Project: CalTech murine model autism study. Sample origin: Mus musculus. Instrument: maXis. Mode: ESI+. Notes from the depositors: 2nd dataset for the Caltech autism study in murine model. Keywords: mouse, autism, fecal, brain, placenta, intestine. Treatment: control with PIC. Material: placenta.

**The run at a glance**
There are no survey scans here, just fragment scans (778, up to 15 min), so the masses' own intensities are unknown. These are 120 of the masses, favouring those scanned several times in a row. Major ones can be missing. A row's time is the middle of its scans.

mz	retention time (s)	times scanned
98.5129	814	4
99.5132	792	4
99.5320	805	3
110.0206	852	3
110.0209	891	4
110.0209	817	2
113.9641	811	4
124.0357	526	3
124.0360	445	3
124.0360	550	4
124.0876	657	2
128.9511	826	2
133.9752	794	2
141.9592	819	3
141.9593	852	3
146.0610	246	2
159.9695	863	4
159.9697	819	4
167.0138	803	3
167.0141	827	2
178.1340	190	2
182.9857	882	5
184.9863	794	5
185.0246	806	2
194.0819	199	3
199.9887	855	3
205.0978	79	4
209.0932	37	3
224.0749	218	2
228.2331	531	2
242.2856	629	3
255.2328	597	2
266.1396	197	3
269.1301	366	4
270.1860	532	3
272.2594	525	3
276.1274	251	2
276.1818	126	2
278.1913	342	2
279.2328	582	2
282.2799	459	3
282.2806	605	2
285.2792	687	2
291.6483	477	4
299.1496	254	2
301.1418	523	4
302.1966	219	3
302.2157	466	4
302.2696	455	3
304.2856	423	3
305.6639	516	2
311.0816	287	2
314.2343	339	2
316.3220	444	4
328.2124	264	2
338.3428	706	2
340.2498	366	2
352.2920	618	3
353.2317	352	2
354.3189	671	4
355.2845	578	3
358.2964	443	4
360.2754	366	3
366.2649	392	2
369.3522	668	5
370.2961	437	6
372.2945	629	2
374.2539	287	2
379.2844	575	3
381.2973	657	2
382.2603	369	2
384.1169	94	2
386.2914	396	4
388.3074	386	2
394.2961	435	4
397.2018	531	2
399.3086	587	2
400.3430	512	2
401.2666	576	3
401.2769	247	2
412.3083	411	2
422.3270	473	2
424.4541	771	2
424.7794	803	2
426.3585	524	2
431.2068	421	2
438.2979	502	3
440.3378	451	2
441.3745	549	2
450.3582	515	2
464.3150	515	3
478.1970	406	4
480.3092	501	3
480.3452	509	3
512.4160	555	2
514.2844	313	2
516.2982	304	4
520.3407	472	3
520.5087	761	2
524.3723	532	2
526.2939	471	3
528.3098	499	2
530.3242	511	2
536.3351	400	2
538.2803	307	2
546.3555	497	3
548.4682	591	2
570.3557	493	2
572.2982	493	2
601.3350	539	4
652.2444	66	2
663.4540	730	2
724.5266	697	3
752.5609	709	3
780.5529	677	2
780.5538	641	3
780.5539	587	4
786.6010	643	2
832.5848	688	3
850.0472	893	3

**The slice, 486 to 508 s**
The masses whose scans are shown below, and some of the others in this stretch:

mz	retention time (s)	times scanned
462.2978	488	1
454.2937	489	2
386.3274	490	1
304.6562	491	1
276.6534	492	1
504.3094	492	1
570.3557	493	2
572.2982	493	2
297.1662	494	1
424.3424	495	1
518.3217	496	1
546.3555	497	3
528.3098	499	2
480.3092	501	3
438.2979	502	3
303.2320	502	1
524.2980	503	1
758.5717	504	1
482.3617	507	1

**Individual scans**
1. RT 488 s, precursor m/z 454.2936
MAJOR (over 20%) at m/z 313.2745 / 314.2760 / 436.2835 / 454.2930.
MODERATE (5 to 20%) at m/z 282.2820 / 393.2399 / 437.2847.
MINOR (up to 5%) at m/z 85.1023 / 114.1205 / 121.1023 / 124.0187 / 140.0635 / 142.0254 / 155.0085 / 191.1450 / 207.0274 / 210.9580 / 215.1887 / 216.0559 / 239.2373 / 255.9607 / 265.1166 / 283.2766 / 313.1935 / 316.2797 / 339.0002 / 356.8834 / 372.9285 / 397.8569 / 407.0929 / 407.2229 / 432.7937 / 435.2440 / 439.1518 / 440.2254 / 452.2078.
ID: Level 3: LPE 16:0 | C21H44NO7P | [M+H]+.
Peak formulas, by exact mass: 454.2930 C21H45NO7P+ (precursor); 436.2835 C21H43NO6P+ (H2O lost); 393.2399 C19H38O6P+ (C2H7NO lost); 313.2745 C19H37O3+ (C2H8NO4P lost); 282.2820 C18H36NO+ (C3H9O6P lost)

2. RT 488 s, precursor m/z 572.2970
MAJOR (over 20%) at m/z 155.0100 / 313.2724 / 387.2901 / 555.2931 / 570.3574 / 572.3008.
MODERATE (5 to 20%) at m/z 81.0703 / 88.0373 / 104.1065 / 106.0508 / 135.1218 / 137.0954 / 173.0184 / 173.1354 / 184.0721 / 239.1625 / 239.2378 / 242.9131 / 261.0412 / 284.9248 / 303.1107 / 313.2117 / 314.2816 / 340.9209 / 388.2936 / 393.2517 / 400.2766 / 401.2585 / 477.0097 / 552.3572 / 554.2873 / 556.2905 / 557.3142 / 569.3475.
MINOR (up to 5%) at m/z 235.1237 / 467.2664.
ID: By mass alone: 106.0508 C3H8NO3+, 104.1065 C5H14NO+, 81.0703 C6H9+. Ranked ion formulas (unconfirmed): C30H42N3O8+, score 0.12.

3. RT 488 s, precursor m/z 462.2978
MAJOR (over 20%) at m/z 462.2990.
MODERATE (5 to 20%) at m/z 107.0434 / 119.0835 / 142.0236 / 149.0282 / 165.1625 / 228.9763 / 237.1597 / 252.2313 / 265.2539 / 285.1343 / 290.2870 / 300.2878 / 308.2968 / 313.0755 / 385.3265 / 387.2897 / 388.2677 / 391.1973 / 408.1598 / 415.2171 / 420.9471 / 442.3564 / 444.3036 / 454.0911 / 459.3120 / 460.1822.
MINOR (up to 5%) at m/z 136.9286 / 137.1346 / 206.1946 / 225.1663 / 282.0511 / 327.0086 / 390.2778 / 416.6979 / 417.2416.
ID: Ion formula probably C23H45NO6P+. This spectrum alone may not be enough to confirm it.

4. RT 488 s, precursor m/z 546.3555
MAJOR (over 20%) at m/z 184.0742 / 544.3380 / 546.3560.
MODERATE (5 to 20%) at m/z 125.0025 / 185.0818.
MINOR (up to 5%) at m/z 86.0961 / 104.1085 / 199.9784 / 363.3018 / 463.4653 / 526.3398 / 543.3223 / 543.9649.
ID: LPC 20:3, C28H52NO7P, [M+H]+; lysophosphatidylcholine by its class-specific fragments.
Peak formulas, by exact mass: 546.3560 C28H53NO7P+ (precursor); 185.0818 C9H13O4+; 184.0742 C5H15NO4P+

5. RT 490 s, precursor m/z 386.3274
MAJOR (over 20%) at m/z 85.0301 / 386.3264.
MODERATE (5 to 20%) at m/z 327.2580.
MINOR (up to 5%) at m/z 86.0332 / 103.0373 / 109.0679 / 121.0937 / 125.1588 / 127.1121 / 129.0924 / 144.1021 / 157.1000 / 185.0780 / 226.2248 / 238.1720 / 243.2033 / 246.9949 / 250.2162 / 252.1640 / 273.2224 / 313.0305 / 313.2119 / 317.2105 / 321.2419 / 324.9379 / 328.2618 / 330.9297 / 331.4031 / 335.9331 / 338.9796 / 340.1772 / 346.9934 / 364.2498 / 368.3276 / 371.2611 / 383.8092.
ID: Ion formula probably C22H44NO4+.

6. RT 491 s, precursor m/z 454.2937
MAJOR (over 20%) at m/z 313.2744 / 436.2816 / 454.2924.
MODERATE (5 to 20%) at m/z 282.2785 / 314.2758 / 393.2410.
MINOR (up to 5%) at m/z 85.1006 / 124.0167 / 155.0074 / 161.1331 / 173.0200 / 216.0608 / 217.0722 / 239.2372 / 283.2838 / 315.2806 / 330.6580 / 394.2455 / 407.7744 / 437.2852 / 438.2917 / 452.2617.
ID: Level 3: LPE 16:0 | C21H44NO7P | [M+H]+.
Peak formulas, by exact mass: 454.2924 C21H45NO7P+ (precursor); 436.2816 C21H43NO6P+ (H2O lost); 393.2410 C19H38O6P+ (C2H7NO lost); 313.2744 C19H37O3+ (C2H8NO4P lost)

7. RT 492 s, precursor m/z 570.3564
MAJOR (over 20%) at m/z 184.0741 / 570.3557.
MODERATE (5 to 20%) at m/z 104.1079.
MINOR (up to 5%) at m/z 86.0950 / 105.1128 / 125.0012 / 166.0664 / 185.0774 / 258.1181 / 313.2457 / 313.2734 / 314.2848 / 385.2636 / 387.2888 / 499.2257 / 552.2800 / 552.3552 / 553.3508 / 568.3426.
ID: Level 3: LPC 22:5 | C30H52NO7P | [M+H]+.
Peak formulas, by exact mass: 570.3557 C30H53NO7P+ (precursor); 387.2888 C25H39O3+ (C5H14NO4P lost); 184.0741 C5H15NO4P+; 125.0012 C2H6O4P+; 104.1079 C5H14NO+

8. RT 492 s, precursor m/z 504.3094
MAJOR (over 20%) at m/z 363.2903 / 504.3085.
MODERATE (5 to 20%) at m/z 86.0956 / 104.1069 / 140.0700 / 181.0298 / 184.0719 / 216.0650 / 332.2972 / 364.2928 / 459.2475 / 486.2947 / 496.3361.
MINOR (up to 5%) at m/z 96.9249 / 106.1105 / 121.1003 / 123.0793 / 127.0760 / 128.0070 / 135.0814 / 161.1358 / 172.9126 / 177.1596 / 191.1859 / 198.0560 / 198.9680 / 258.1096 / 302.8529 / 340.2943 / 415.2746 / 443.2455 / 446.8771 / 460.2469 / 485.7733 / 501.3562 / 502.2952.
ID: Ion formula probably C25H47NO7P+. Confidence 0.84.
Peak formulas, by exact mass: 504.3085 C25H47NO7P+ (precursor); 460.2469 C22H39NO7P+ (C3H8 lost); 363.2903 C23H39O3+ (C2H8NO4P lost); 332.2972 C22H38NO+ (C3H9O6P lost); 258.1096 C8H21NO6P+; 216.0650 C5H15NO6P+; 198.0560 C12H8NO2+; 135.0814 C9H11O+; 127.0760 C7H11O2+; 104.1069 C5H14NO+

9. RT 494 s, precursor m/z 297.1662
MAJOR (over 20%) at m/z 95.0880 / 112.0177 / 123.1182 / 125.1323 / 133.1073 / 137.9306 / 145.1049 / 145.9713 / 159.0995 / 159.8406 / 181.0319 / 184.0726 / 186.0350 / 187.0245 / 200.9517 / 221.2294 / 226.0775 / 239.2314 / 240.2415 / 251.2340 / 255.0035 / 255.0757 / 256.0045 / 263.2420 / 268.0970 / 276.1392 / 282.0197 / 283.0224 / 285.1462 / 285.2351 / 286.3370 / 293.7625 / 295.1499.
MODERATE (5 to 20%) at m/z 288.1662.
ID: By mass alone: 125.1323 C9H17+, 123.1182 C9H15+.

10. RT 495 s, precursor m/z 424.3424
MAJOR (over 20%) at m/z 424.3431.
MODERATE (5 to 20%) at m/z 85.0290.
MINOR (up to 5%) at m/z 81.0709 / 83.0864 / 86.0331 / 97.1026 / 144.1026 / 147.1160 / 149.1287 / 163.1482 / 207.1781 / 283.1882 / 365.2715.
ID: Ion formula C25H46NO4+; adduct and structure open. Confidence 1.00.
Peak formulas, by exact mass: 424.3431 C25H46NO4+ (precursor); 163.1482 C12H19+; 144.1026 C7H14NO2+; 85.0290 C4H5O2+; 83.0864 C6H11+; 81.0709 C6H9+

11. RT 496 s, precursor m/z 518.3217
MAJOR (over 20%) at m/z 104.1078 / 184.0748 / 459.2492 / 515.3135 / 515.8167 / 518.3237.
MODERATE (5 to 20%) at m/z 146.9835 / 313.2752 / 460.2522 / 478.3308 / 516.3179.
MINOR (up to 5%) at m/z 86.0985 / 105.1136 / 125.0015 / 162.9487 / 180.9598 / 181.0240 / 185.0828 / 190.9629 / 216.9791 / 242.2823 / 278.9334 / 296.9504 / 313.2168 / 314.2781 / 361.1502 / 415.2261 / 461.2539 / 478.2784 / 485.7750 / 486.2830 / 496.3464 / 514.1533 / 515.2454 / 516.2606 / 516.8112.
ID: Probably LPC 16:0, C24H50NO7P, as [M+Na]+. Confidence 0.88.
Peak formulas, by exact mass: 518.3237 C24H50NNaO7P+ (precursor); 459.2492 C21H41NaO7P+ (C3H9N lost); 313.2752 C19H37O3+; 104.1078 C5H14NO+

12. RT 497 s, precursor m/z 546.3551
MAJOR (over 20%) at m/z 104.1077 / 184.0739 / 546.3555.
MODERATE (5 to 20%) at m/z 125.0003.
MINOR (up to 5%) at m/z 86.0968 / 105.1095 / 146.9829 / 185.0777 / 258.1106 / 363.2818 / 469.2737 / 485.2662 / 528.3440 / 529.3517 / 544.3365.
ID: Level 3: LPC 20:3 | C28H52NO7P | [M+H]+.
Peak formulas, by exact mass: 546.3555 C28H53NO7P+ (precursor); 528.3440 C28H51NO6P+ (H2O lost); 184.0739 C5H15NO4P+; 125.0003 C2H6O4P+; 104.1077 C5H14NO+; 86.0968 C5H12N+

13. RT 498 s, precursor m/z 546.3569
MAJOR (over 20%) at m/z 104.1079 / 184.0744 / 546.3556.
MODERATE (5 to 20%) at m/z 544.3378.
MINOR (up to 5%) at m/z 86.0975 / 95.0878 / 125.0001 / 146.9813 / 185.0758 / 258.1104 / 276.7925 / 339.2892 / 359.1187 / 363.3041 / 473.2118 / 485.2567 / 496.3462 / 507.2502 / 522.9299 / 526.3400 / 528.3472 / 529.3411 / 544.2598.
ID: C28H53NO7P+; most likely C28H52NO7P as [M+H]+. No structure assigned. Confidence 0.98. Class: Glycerophospholipids.
Peak formulas, by exact mass: 546.3556 C28H53NO7P+ (precursor); 528.3472 C28H51NO6P+ (H2O lost); 339.2892 C21H39O3+; 258.1104 C8H21NO6P+; 184.0744 C5H15NO4P+; 125.0001 C2H6O4P+; 104.1079 C5H14NO+

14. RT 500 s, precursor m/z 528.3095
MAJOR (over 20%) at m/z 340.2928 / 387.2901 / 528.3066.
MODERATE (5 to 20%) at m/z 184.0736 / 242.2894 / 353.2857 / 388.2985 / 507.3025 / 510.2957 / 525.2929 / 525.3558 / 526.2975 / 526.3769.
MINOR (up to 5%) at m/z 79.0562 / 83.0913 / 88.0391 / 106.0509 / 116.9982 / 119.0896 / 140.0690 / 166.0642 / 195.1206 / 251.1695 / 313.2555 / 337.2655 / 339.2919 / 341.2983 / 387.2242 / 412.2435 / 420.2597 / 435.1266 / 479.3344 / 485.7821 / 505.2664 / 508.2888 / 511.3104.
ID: Formula only (level 4): ion C27H47NO7P+; adduct uncertain.
Peak formulas, by exact mass: 528.3066 C27H47NO7P+ (precursor); 388.2985 C21H43NO3P+ (C6H4O4 lost); 387.2901 C25H39O3+ (C2H8NO4P lost); 353.2857 C25H37O+; 339.2919 C21H39O3+ (C6H8NO4P lost); 313.2555 C22H33O+; 184.0736 C5H15NO4P+; 166.0642 C5H13NO3P+; 106.0509 C3H8NO3+; 88.0391 C3H6NO2+

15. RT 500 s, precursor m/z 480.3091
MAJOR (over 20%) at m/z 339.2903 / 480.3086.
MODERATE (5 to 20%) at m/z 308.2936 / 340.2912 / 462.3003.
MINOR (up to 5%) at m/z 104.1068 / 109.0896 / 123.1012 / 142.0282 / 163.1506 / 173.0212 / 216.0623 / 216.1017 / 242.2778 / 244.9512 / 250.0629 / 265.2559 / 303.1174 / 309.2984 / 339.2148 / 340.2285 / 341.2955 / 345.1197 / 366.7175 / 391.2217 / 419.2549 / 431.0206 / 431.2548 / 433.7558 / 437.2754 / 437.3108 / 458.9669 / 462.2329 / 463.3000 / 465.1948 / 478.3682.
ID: lysophosphatidylethanolamine; LPE 18:1; C23H46NO7P; [M+H]+.
Peak formulas, by exact mass: 480.3086 C23H47NO7P+ (precursor); 462.3003 C23H45NO6P+ (H2O lost); 419.2549 C21H40O6P+ (C2H7NO lost); 339.2903 C21H39O3+ (C2H8NO4P lost)

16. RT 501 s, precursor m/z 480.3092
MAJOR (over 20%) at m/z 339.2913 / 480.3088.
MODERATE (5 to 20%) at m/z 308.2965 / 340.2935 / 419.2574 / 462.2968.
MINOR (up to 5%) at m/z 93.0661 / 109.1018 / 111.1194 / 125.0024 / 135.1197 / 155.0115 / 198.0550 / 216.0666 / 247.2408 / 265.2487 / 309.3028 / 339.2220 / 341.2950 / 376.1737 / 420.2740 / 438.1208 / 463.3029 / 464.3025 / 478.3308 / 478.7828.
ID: Level 3: LPE 18:1 | C23H46NO7P | [M+H]+.
Peak formulas, by exact mass: 480.3088 C23H47NO7P+ (precursor); 419.2574 C21H40O6P+ (C2H7NO lost); 339.2913 C21H39O3+ (C2H8NO4P lost); 308.2965 C20H38NO+ (C3H9O6P lost); 155.0115 C3H8O5P+

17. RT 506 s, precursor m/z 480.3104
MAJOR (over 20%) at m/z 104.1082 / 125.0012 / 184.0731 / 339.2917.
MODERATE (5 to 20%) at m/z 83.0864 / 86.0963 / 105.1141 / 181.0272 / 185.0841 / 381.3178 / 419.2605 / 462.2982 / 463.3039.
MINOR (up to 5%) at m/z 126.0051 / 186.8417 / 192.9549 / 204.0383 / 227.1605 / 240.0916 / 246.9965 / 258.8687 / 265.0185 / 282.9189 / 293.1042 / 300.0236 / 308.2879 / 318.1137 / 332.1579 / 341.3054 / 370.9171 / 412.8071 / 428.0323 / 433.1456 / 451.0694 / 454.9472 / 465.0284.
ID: Ion formula C23H47NO7P+; adduct and structure open. Confidence 1.00. Class: Glycerophospholipids.
Peak formulas, by exact mass: 462.2982 C23H45NO6P+ (H2O lost); 339.2917 C21H39O3+ (C2H8NO4P lost); 184.0731 C5H15NO4P+; 181.0272 C5H10O5P+; 125.0012 C2H6O4P+; 104.1082 C5H14NO+; 86.0963 C5H12N+; 83.0864 C6H11+

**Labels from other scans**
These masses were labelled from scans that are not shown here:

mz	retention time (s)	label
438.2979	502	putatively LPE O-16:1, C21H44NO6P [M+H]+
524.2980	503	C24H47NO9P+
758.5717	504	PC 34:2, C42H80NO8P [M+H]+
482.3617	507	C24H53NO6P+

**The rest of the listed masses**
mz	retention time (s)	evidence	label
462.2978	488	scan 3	tentatively C23H45NO6P+
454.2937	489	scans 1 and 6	LPE 16:0, C21H44NO7P [M+H]+
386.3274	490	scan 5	tentatively C22H44NO4+
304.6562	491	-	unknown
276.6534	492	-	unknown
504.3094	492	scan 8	tentatively C25H47NO7P+
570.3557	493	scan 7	LPC 22:5, C30H52NO7P [M+H]+
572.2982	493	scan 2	unknown
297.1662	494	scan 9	unknown
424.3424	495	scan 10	C25H46NO4+
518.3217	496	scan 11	likely LPC 16:0, C24H50NO7P [M+Na]+
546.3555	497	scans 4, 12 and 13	LPC 20:3, C28H52NO7P [M+H]+
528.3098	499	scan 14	C27H47NO7P+
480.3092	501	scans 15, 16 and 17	LPE 18:1, C23H46NO7P [M+H]+
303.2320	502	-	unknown